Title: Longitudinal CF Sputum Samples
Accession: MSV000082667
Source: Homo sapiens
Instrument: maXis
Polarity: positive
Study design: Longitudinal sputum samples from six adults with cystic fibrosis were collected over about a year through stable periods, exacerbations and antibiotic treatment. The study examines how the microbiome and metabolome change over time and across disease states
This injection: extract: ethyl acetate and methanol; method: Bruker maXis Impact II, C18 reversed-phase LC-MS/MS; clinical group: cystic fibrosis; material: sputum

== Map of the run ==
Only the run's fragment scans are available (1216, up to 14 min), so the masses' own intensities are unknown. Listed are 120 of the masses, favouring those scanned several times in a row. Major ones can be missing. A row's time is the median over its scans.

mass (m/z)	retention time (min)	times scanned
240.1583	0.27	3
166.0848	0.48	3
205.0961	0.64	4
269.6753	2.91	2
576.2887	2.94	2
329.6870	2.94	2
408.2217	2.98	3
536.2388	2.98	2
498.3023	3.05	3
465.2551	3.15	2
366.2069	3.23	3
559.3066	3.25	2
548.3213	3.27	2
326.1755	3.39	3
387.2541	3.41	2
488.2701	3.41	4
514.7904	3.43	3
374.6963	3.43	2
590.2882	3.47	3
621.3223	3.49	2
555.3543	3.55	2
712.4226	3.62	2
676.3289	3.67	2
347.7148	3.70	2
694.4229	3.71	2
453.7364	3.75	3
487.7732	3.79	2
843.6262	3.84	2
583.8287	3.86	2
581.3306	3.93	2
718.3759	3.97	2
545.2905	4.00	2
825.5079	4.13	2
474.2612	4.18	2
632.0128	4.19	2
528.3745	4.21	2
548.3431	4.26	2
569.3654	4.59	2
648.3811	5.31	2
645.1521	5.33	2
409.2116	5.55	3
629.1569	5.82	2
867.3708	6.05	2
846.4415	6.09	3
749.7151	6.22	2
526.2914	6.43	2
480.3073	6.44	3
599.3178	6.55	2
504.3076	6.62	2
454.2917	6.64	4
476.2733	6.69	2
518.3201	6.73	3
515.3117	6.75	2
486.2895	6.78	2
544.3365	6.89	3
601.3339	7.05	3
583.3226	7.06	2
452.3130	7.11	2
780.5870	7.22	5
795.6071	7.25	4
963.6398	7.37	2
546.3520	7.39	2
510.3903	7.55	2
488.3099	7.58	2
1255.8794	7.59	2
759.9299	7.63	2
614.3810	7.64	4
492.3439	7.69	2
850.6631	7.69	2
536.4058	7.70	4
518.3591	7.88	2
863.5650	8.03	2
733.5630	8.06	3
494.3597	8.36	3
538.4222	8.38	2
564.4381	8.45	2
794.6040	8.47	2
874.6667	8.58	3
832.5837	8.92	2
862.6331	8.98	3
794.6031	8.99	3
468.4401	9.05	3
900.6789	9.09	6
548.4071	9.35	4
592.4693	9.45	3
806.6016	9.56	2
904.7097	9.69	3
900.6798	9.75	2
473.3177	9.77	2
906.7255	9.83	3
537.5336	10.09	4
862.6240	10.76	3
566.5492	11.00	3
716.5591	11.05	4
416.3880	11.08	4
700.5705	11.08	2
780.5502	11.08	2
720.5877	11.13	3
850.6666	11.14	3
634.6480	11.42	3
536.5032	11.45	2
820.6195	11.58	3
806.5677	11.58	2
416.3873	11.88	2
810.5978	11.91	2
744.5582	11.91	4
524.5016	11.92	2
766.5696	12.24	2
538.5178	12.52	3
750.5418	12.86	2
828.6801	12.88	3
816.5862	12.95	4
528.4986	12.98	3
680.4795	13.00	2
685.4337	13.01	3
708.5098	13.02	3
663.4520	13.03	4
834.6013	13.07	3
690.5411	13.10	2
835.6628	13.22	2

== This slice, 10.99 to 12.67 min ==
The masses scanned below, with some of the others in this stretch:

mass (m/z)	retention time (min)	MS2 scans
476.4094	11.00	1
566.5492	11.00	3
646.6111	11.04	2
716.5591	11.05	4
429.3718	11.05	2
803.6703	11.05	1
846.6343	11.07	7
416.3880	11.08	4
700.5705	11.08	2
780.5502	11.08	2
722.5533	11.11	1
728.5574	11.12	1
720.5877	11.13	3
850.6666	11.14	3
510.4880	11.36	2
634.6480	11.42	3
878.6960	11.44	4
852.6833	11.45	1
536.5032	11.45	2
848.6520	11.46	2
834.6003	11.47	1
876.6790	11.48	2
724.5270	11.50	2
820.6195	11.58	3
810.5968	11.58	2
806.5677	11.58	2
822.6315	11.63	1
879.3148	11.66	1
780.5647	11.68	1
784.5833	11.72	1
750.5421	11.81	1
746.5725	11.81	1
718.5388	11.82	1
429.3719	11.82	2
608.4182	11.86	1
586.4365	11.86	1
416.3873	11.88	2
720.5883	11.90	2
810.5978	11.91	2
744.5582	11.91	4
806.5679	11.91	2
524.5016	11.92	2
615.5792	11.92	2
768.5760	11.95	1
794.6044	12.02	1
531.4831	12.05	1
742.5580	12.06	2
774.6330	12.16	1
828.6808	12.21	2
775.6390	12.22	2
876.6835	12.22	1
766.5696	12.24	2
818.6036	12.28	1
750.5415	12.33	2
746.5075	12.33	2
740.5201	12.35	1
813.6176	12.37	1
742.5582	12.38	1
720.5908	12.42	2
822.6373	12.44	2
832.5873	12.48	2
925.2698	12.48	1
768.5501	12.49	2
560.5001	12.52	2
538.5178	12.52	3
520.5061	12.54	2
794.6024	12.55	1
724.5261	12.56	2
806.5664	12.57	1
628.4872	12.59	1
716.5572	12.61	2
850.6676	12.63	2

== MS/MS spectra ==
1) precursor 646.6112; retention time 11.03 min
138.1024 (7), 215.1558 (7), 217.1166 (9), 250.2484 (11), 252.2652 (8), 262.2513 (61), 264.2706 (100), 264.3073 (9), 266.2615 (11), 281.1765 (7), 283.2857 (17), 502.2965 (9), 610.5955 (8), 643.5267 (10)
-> Composition C42H80NO3+; not identified further.

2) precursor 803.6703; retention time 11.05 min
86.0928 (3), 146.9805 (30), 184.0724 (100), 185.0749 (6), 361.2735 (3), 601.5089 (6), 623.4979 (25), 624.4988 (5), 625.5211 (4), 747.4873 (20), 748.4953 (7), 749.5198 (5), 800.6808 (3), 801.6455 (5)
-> Tentatively the lipid PC O-38:1 (C46H92NO7P, [M+H]+). The selected precursor is its M+1 isotope peak. Confidence 0.66.

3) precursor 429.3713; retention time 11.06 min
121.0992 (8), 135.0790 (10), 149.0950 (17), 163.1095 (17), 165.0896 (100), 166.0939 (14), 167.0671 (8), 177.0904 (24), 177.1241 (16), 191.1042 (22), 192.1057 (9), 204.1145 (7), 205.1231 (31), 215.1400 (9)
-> Composition C29H49O2+; not identified further. Confidence 0.99.
Assigned peaks: 135.0790 C9H11O+; 149.0950 C10H13O+; 165.0896 C10H13O2+; 177.0904 C11H13O2+

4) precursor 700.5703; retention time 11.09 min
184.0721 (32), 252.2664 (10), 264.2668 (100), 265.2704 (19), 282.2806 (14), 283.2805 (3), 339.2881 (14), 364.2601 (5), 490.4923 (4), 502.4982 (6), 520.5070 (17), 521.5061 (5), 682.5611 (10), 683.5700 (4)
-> The fragments point to hexosylceramide: HexCer 18:1;O2/16:0, C40H77NO8, [M+H]+.
Assigned peaks: 252.2664 C17H34N+; 264.2668 C18H34N+; 339.2881 C21H39O3+; 364.2601 C25H34NO+; 520.5070 C34H66NO2+; 521.5061 C38H65+

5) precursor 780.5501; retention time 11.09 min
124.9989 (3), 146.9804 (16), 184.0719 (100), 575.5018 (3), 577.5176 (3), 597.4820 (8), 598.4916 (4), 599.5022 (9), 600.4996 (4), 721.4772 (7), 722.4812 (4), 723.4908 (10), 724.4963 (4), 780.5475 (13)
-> Best ion formula, uncertain: C42H80NNaO8P+. Confidence 0.62.
Assigned peaks: 146.9804 C2H5NaO4P+; 599.5022 C39H67O4+; 723.4908 C39H73NaO8P+; 780.5475 C42H80NNaO8P+ (precursor)

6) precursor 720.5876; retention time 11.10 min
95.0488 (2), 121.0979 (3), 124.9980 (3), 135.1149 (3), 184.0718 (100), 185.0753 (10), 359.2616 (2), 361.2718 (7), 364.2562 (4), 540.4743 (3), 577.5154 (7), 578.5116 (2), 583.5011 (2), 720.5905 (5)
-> ether phosphatidylcholine; PC O-32:0; C40H82NO7P; [M+H]+.
Assigned peaks: 361.2718 C23H37O3+; 577.5154 C37H69O4+; 720.5905 C40H83NO7P+ (precursor)

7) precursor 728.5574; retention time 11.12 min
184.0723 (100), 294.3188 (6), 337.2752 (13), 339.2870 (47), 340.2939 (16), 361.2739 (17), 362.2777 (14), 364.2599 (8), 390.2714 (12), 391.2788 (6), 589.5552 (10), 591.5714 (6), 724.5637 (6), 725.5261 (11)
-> Best ion formula, uncertain: C41H79NO7P+. Confidence 0.73.
Assigned peaks: 337.2752 C24H35N+•; 339.2870 C21H39O3+; 361.2739 C26H35N+•; 362.2777 C19H41NO3P+

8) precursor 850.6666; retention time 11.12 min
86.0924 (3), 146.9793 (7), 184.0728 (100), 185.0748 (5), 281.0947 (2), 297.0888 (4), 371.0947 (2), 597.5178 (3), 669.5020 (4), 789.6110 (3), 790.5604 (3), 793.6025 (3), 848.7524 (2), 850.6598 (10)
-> [M+H]+ of PC O-42:5, C50H92NO7P. Confidence 0.90.

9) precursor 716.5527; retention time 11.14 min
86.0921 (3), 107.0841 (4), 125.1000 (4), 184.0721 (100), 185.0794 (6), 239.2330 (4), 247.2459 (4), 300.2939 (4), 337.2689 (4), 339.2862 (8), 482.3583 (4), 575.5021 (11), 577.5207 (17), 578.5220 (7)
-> [M+H]+ of PC O-32:2, C40H78NO7P (rule-based lipid annotation).
Assigned peaks: 185.0794 C9H13O4+; 339.2862 C21H39O3+; 575.5021 C37H67O4+

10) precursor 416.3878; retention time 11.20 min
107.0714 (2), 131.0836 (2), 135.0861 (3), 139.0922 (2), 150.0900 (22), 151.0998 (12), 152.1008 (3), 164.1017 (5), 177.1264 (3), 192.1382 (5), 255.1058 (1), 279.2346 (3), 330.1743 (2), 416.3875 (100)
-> Best ion formula, uncertain: C28H50NO+. This scan alone may not settle the call.

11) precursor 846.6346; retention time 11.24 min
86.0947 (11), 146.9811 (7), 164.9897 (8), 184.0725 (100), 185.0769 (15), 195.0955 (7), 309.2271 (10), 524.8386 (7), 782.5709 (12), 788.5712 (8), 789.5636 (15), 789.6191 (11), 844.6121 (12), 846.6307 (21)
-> Ion C50H89NO7P+, likely [M+H]+ of C50H88NO7P; structure open. Confidence 0.75. Likely class: Glycerophospholipids.
Assigned peaks: 309.2271 C18H31NO3+•; 789.5636 C46H80NO7P+•; 846.6307 C50H89NO7P+ (precursor)

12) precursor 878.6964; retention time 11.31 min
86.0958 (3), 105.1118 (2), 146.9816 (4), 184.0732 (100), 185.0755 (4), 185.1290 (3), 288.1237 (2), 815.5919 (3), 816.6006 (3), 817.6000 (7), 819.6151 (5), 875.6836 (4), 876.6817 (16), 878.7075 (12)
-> Composition C52H97NO7P+; not identified further. This scan alone may not settle the call.

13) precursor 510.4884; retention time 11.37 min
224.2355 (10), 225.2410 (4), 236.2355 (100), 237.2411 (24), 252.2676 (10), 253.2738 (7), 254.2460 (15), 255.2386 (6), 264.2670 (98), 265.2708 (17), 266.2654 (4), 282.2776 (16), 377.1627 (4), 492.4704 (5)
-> Fragments are those of a ceramide. Mass fits Cer 32:1;O2, C32H63NO3, as [M+H]+.
Assigned peaks: 224.2355 C15H30N+; 236.2355 C16H30N+; 252.2676 C17H34N+; 254.2460 C16H32NO+; 264.2670 C18H34N+; 282.2776 C18H36NO+

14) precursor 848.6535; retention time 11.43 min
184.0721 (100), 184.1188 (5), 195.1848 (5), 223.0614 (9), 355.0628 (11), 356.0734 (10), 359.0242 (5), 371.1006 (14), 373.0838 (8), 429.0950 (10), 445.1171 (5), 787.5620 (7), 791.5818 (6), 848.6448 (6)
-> Likely the lipid PC O-42:6 (C50H90NO7P, [M+H]+). This scan alone may not settle the call. Confidence 0.71.

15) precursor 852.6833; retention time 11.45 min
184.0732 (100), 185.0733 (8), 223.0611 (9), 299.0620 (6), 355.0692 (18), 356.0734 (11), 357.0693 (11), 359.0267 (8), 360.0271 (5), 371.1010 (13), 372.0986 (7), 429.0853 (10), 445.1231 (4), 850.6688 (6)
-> Best ion formula, uncertain: C50H95NO7P+. This scan alone may not settle the call.

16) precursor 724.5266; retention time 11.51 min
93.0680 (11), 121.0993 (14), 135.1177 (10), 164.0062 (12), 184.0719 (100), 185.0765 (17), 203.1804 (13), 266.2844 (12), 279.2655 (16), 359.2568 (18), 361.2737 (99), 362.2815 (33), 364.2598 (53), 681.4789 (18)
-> Composition C41H75NO7P+; not identified further. Confidence 1.00.
Assigned peaks: 279.2655 C19H35O+; 359.2568 C23H35O3+; 361.2737 C26H35N+•; 362.2815 C26H36N+; 681.4789 C39H70O7P+

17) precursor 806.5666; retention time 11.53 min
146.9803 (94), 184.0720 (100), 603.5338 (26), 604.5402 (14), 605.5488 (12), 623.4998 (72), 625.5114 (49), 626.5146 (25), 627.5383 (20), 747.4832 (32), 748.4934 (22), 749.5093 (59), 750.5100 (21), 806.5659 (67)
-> Tentatively the lipid PC 38:6 (C46H80NO8P, [M+H]+). Confidence 0.62.
Assigned peaks: 625.5114 C34H74O7P+; 806.5659 C46H81NO8P+ (precursor)

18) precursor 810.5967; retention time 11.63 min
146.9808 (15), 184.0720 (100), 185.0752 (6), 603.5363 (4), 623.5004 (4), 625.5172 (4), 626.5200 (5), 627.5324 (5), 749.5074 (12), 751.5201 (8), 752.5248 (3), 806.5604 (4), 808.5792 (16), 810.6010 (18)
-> Composition C44H86NNaO8P+; not identified further. Confidence 0.95.
Assigned peaks: 146.9808 C2H5NaO4P+; 627.5324 C41H71O4+; 751.5201 C41H77NaO8P+; 810.6010 C44H86NNaO8P+ (precursor)

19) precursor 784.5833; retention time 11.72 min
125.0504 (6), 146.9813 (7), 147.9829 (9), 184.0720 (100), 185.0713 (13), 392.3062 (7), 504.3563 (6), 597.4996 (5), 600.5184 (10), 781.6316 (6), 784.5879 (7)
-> [M+H]+ of PC 36:3, C44H82NO8P. Confidence 0.96.
Assigned peaks: 597.4996 C36H70O4P+; 784.5879 C44H83NO8P+ (precursor)

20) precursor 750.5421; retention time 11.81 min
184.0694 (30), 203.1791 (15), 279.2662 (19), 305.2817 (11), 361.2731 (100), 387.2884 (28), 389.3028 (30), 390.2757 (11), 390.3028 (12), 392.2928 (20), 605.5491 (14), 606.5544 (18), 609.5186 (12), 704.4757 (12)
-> Composition C43H77NO7P+; not identified further. Confidence 0.98. Likely class: Glycerophospholipids.
Assigned peaks: 203.1791 C15H23+; 279.2662 C19H35O+; 305.2817 C21H37O+; 361.2731 C23H37O3+; 387.2884 C25H39O3+; 389.3028 C25H41O3+; 392.2928 C27H38NO+; 704.4757 C41H69O7P+•

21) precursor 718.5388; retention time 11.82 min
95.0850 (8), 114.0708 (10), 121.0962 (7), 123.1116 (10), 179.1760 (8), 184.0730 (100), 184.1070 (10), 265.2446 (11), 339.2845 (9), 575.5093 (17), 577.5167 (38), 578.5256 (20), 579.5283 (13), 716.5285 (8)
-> Composition C39H77NO8P+; not identified further. Confidence 0.98. Likely class: Glycerophospholipids.
Assigned peaks: 95.0850 C7H11+; 577.5167 C37H69O4+; 578.5256 C33H73NO4P+; 579.5283 C37H71O4+

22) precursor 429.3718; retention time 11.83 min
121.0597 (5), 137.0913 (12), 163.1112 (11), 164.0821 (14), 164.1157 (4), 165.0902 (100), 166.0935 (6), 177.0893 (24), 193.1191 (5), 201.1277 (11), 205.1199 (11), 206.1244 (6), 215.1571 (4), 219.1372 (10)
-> Composition C29H49O2+; not identified further. Confidence 0.99.
Assigned peaks: 163.1112 C11H15O+; 164.0821 C10H12O2+•; 165.0902 C10H13O2+; 177.0893 C11H13O2+; 205.1199 C13H17O2+; 219.1372 C14H19O2+

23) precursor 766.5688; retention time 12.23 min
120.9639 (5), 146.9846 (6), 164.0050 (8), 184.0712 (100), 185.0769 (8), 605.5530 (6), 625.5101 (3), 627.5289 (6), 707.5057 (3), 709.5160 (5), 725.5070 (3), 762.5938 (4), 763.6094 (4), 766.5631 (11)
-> Best ion formula, uncertain: C44H81NO7P+. Confidence 0.59. Likely class: Glycerophospholipids.
Assigned peaks: 627.5289 C41H71O4+; 766.5631 C44H81NO7P+ (precursor)

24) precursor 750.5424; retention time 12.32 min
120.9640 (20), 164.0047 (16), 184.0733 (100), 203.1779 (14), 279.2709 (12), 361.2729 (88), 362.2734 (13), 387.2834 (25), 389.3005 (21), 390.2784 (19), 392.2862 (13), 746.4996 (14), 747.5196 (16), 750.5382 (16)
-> Composition C43H77NO7P+; not identified further.

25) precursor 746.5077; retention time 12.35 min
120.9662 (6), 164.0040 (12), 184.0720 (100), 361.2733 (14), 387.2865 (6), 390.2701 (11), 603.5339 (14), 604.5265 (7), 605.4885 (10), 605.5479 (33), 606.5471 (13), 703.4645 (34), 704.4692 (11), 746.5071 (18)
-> Best ion formula, uncertain: C43H73NO7P+. This scan alone may not settle the call. Confidence 0.63.
Assigned peaks: 387.2865 C25H39O3+; 603.5339 C42H69NO+•; 604.5265 C38H70NO4+; 605.4885 C41H65O3+; 703.4645 C41H68O7P+; 746.5071 C43H73NO7P+ (precursor)

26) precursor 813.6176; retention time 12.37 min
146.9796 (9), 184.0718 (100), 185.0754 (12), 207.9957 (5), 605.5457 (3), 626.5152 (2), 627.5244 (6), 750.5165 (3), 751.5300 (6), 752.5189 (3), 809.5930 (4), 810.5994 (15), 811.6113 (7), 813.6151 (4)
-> Tentatively the lipid PC 38:3 (C46H86NO8P, [M+H]+). The selected precursor is its M+1 isotope peak. Confidence 0.69.

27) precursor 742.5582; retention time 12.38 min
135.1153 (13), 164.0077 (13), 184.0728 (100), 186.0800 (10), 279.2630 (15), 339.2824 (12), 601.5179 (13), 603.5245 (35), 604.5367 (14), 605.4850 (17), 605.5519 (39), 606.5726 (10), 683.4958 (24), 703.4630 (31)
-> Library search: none. No formula scored well. Low-mass fragments fit 135.1153 C10H15+.

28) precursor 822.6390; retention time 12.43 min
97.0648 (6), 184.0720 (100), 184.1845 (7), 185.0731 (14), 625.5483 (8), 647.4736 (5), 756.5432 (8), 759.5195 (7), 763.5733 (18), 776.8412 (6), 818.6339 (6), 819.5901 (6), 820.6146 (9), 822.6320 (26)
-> Likely the lipid PC O-40:5 (C48H88NO7P, [M+H]+). This scan alone may not settle the call. Confidence 0.81.
Assigned peaks: 97.0648 C6H9O+; 625.5483 C42H73O3+; 647.4736 C39H68O5P+; 822.6320 C48H89NO7P+ (precursor)

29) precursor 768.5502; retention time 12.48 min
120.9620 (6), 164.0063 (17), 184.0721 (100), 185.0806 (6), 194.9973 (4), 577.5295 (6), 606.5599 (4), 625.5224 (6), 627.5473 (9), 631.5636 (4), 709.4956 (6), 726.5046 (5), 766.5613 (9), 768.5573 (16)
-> Best ion formula, uncertain: C43H79NO8P+.
Assigned peaks: 185.0806 C9H13O4+; 606.5599 C42H72NO+; 631.5636 C41H75O4+; 726.5046 C40H73NO8P+; 768.5573 C43H79NO8P+ (precursor)

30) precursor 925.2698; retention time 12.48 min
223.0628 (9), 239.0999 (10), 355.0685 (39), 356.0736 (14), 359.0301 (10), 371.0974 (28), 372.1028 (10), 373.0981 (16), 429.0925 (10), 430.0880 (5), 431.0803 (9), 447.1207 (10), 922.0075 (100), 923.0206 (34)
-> Reads as siloxane background ion. This scan alone may not settle the call. Confidence 0.93.

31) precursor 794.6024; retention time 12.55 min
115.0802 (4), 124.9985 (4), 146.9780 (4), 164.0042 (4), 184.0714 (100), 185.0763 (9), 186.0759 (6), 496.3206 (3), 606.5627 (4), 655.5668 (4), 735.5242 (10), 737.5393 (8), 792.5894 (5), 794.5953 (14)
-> Likely the lipid PC O-38:5 (C46H84NO7P, [M+H]+). Confidence 0.75.
Assigned peaks: 735.5242 C43H76O7P+; 737.5393 C43H78O7P+; 794.5953 C46H85NO7P+ (precursor)

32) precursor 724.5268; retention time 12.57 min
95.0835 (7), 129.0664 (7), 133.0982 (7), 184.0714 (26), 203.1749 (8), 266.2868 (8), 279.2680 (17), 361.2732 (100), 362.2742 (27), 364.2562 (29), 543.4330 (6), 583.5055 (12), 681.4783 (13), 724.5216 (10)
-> Composition C41H75NO7P+; not identified further. Confidence 0.98. Likely class: Glycerophospholipids. This scan alone may not settle the call.
Assigned peaks: 583.5055 C39H67O3+; 681.4783 C39H70O7P+; 724.5216 C41H75NO7P+ (precursor)

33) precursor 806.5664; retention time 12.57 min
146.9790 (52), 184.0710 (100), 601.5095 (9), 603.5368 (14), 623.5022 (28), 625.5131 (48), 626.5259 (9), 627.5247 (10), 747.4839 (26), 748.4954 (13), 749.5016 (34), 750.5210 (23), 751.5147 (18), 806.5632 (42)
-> Tentatively the lipid PC 38:6 (C46H80NO8P, [M+H]+). Confidence 0.58.
Assigned peaks: 748.4954 C43H73O8P+•; 806.5632 C46H81NO8P+ (precursor)

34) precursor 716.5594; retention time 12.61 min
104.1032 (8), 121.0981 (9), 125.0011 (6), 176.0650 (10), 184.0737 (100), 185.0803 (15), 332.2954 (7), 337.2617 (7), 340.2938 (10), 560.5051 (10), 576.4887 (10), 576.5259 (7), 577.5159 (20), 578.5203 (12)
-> Likely the lipid PC O-32:2 (C40H78NO7P, [M+H]+). Confidence 0.75.
Assigned peaks: 185.0803 C9H13O4+; 577.5159 C37H69O4+

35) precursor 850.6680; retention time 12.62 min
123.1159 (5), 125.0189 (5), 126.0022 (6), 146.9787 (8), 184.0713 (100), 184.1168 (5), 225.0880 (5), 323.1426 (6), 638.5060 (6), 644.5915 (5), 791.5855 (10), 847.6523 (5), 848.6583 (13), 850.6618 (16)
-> Likely the lipid PC O-42:5 (C50H92NO7P, [M+H]+). Confidence 0.77.
Assigned peaks: 123.1159 C9H15+; 225.0880 C8H18O5P+; 638.5060 C34H73NO7P+; 644.5915 C42H78NO3+

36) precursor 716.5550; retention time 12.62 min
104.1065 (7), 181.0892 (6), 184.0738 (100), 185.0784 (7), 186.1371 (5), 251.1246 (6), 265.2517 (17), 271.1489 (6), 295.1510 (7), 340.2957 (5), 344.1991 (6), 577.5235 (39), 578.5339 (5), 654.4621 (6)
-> Best ion formula, uncertain: C40H79NO7P+. Confidence 0.75. Likely class: Glycerophospholipids.
Assigned peaks: 104.1065 C5H14NO+; 265.2517 C18H33O+

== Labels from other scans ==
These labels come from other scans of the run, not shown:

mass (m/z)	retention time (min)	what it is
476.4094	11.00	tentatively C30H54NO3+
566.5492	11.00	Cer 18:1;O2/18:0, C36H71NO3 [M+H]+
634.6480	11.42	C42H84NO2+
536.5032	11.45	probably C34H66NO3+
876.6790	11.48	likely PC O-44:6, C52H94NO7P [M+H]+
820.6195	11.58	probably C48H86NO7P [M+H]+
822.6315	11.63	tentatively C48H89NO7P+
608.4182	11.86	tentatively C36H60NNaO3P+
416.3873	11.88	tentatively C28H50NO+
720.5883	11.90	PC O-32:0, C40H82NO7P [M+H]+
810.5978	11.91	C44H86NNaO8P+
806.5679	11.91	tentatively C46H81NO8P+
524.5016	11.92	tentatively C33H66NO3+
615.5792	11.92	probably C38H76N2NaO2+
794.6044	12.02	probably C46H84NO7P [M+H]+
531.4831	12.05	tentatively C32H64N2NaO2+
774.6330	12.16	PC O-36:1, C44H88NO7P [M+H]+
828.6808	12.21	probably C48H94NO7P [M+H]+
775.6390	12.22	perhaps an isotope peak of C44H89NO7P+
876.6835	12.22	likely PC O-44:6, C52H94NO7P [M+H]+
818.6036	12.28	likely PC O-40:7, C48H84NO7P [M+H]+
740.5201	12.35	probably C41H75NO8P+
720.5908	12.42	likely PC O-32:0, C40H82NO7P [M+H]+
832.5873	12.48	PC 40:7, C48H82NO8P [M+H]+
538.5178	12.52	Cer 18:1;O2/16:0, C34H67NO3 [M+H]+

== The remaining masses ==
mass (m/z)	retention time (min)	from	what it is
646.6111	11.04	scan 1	probably C42H80NO3+
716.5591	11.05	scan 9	PC O-32:2, C40H78NO7P [M+H]+
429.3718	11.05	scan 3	C29H49O2+
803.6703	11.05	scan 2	perhaps an isotope peak of C46H93NO7P+
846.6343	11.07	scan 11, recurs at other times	probably C50H88NO7P [M+H]+ (perhaps background, or a peak's tail)
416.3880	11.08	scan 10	tentatively C28H50NO+
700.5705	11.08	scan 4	HexCer 18:1;O2/16:0, C40H77NO8 [M+H]+
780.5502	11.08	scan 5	tentatively C42H80NNaO8P+
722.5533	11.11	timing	probably [M+Na]+ of the molecule that gives 700.5705 (HexCer 18:1;O2/16:0)
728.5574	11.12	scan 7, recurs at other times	tentatively C41H79NO7P+ (perhaps background, or a peak's tail)
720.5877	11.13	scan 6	PC O-32:0, C40H82NO7P [M+H]+
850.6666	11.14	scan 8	PC O-42:5, C50H92NO7P [M+H]+
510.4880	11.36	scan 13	Cer 32:1;O2, C32H63NO3 [M+H]+
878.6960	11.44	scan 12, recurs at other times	probably C52H97NO7P+ (perhaps background, or a peak's tail)
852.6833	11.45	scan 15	tentatively C50H95NO7P+
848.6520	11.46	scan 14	likely PC O-42:6, C50H90NO7P [M+H]+
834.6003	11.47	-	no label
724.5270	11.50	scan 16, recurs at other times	C41H75NO7P+ (perhaps background, or a peak's tail)
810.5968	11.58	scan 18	C44H86NNaO8P+
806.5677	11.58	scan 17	tentatively PC 38:6, C46H80NO8P [M+H]+
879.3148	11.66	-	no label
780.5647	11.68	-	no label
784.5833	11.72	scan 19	PC 36:3, C44H82NO8P [M+H]+
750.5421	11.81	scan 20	C43H77NO7P+
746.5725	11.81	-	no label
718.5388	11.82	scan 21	C39H77NO8P+
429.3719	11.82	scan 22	C29H49O2+
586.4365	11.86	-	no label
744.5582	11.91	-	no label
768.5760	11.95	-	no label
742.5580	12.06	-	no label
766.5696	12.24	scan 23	tentatively C44H81NO7P+
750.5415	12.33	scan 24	probably C43H77NO7P+
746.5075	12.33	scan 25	tentatively C43H73NO7P+
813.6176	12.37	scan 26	perhaps an isotope peak of C46H87NO8P+
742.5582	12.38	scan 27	no label
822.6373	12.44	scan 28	likely PC O-40:5, C48H88NO7P [M+H]+
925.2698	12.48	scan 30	probably a siloxane background ion
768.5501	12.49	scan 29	tentatively C43H79NO8P+
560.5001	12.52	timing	probably [M+Na]+ of the molecule that gives 538.5178 (Cer 18:1;O2/16:0)
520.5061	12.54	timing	probably [M+H-H2O]+ of the molecule that gives 538.5178 (Cer 18:1;O2/16:0)
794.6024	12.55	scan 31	likely PC O-38:5, C46H84NO7P [M+H]+
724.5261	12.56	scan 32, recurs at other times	probably C41H75NO7P+ (perhaps background, or a peak's tail)
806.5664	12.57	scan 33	tentatively PC 38:6, C46H80NO8P [M+H]+
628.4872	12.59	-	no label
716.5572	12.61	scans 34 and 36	likely PC O-32:2, C40H78NO7P [M+H]+
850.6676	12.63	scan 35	likely PC O-42:5, C50H92NO7P [M+H]+

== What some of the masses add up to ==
- At 11.08 min, 2 masses probably come from one molecule, HexCer 18:1;O2/16:0 (C40H77NO8): 700.5705 [M+H]+ and 722.5533 [M+Na]+.
- At 12.52 min, 3 masses probably come from one molecule, Cer 18:1;O2/16:0 (C34H67NO3): 538.5178 [M+H]+, 560.5001 [M+Na]+ and 520.5061 [M+H-H2O]+.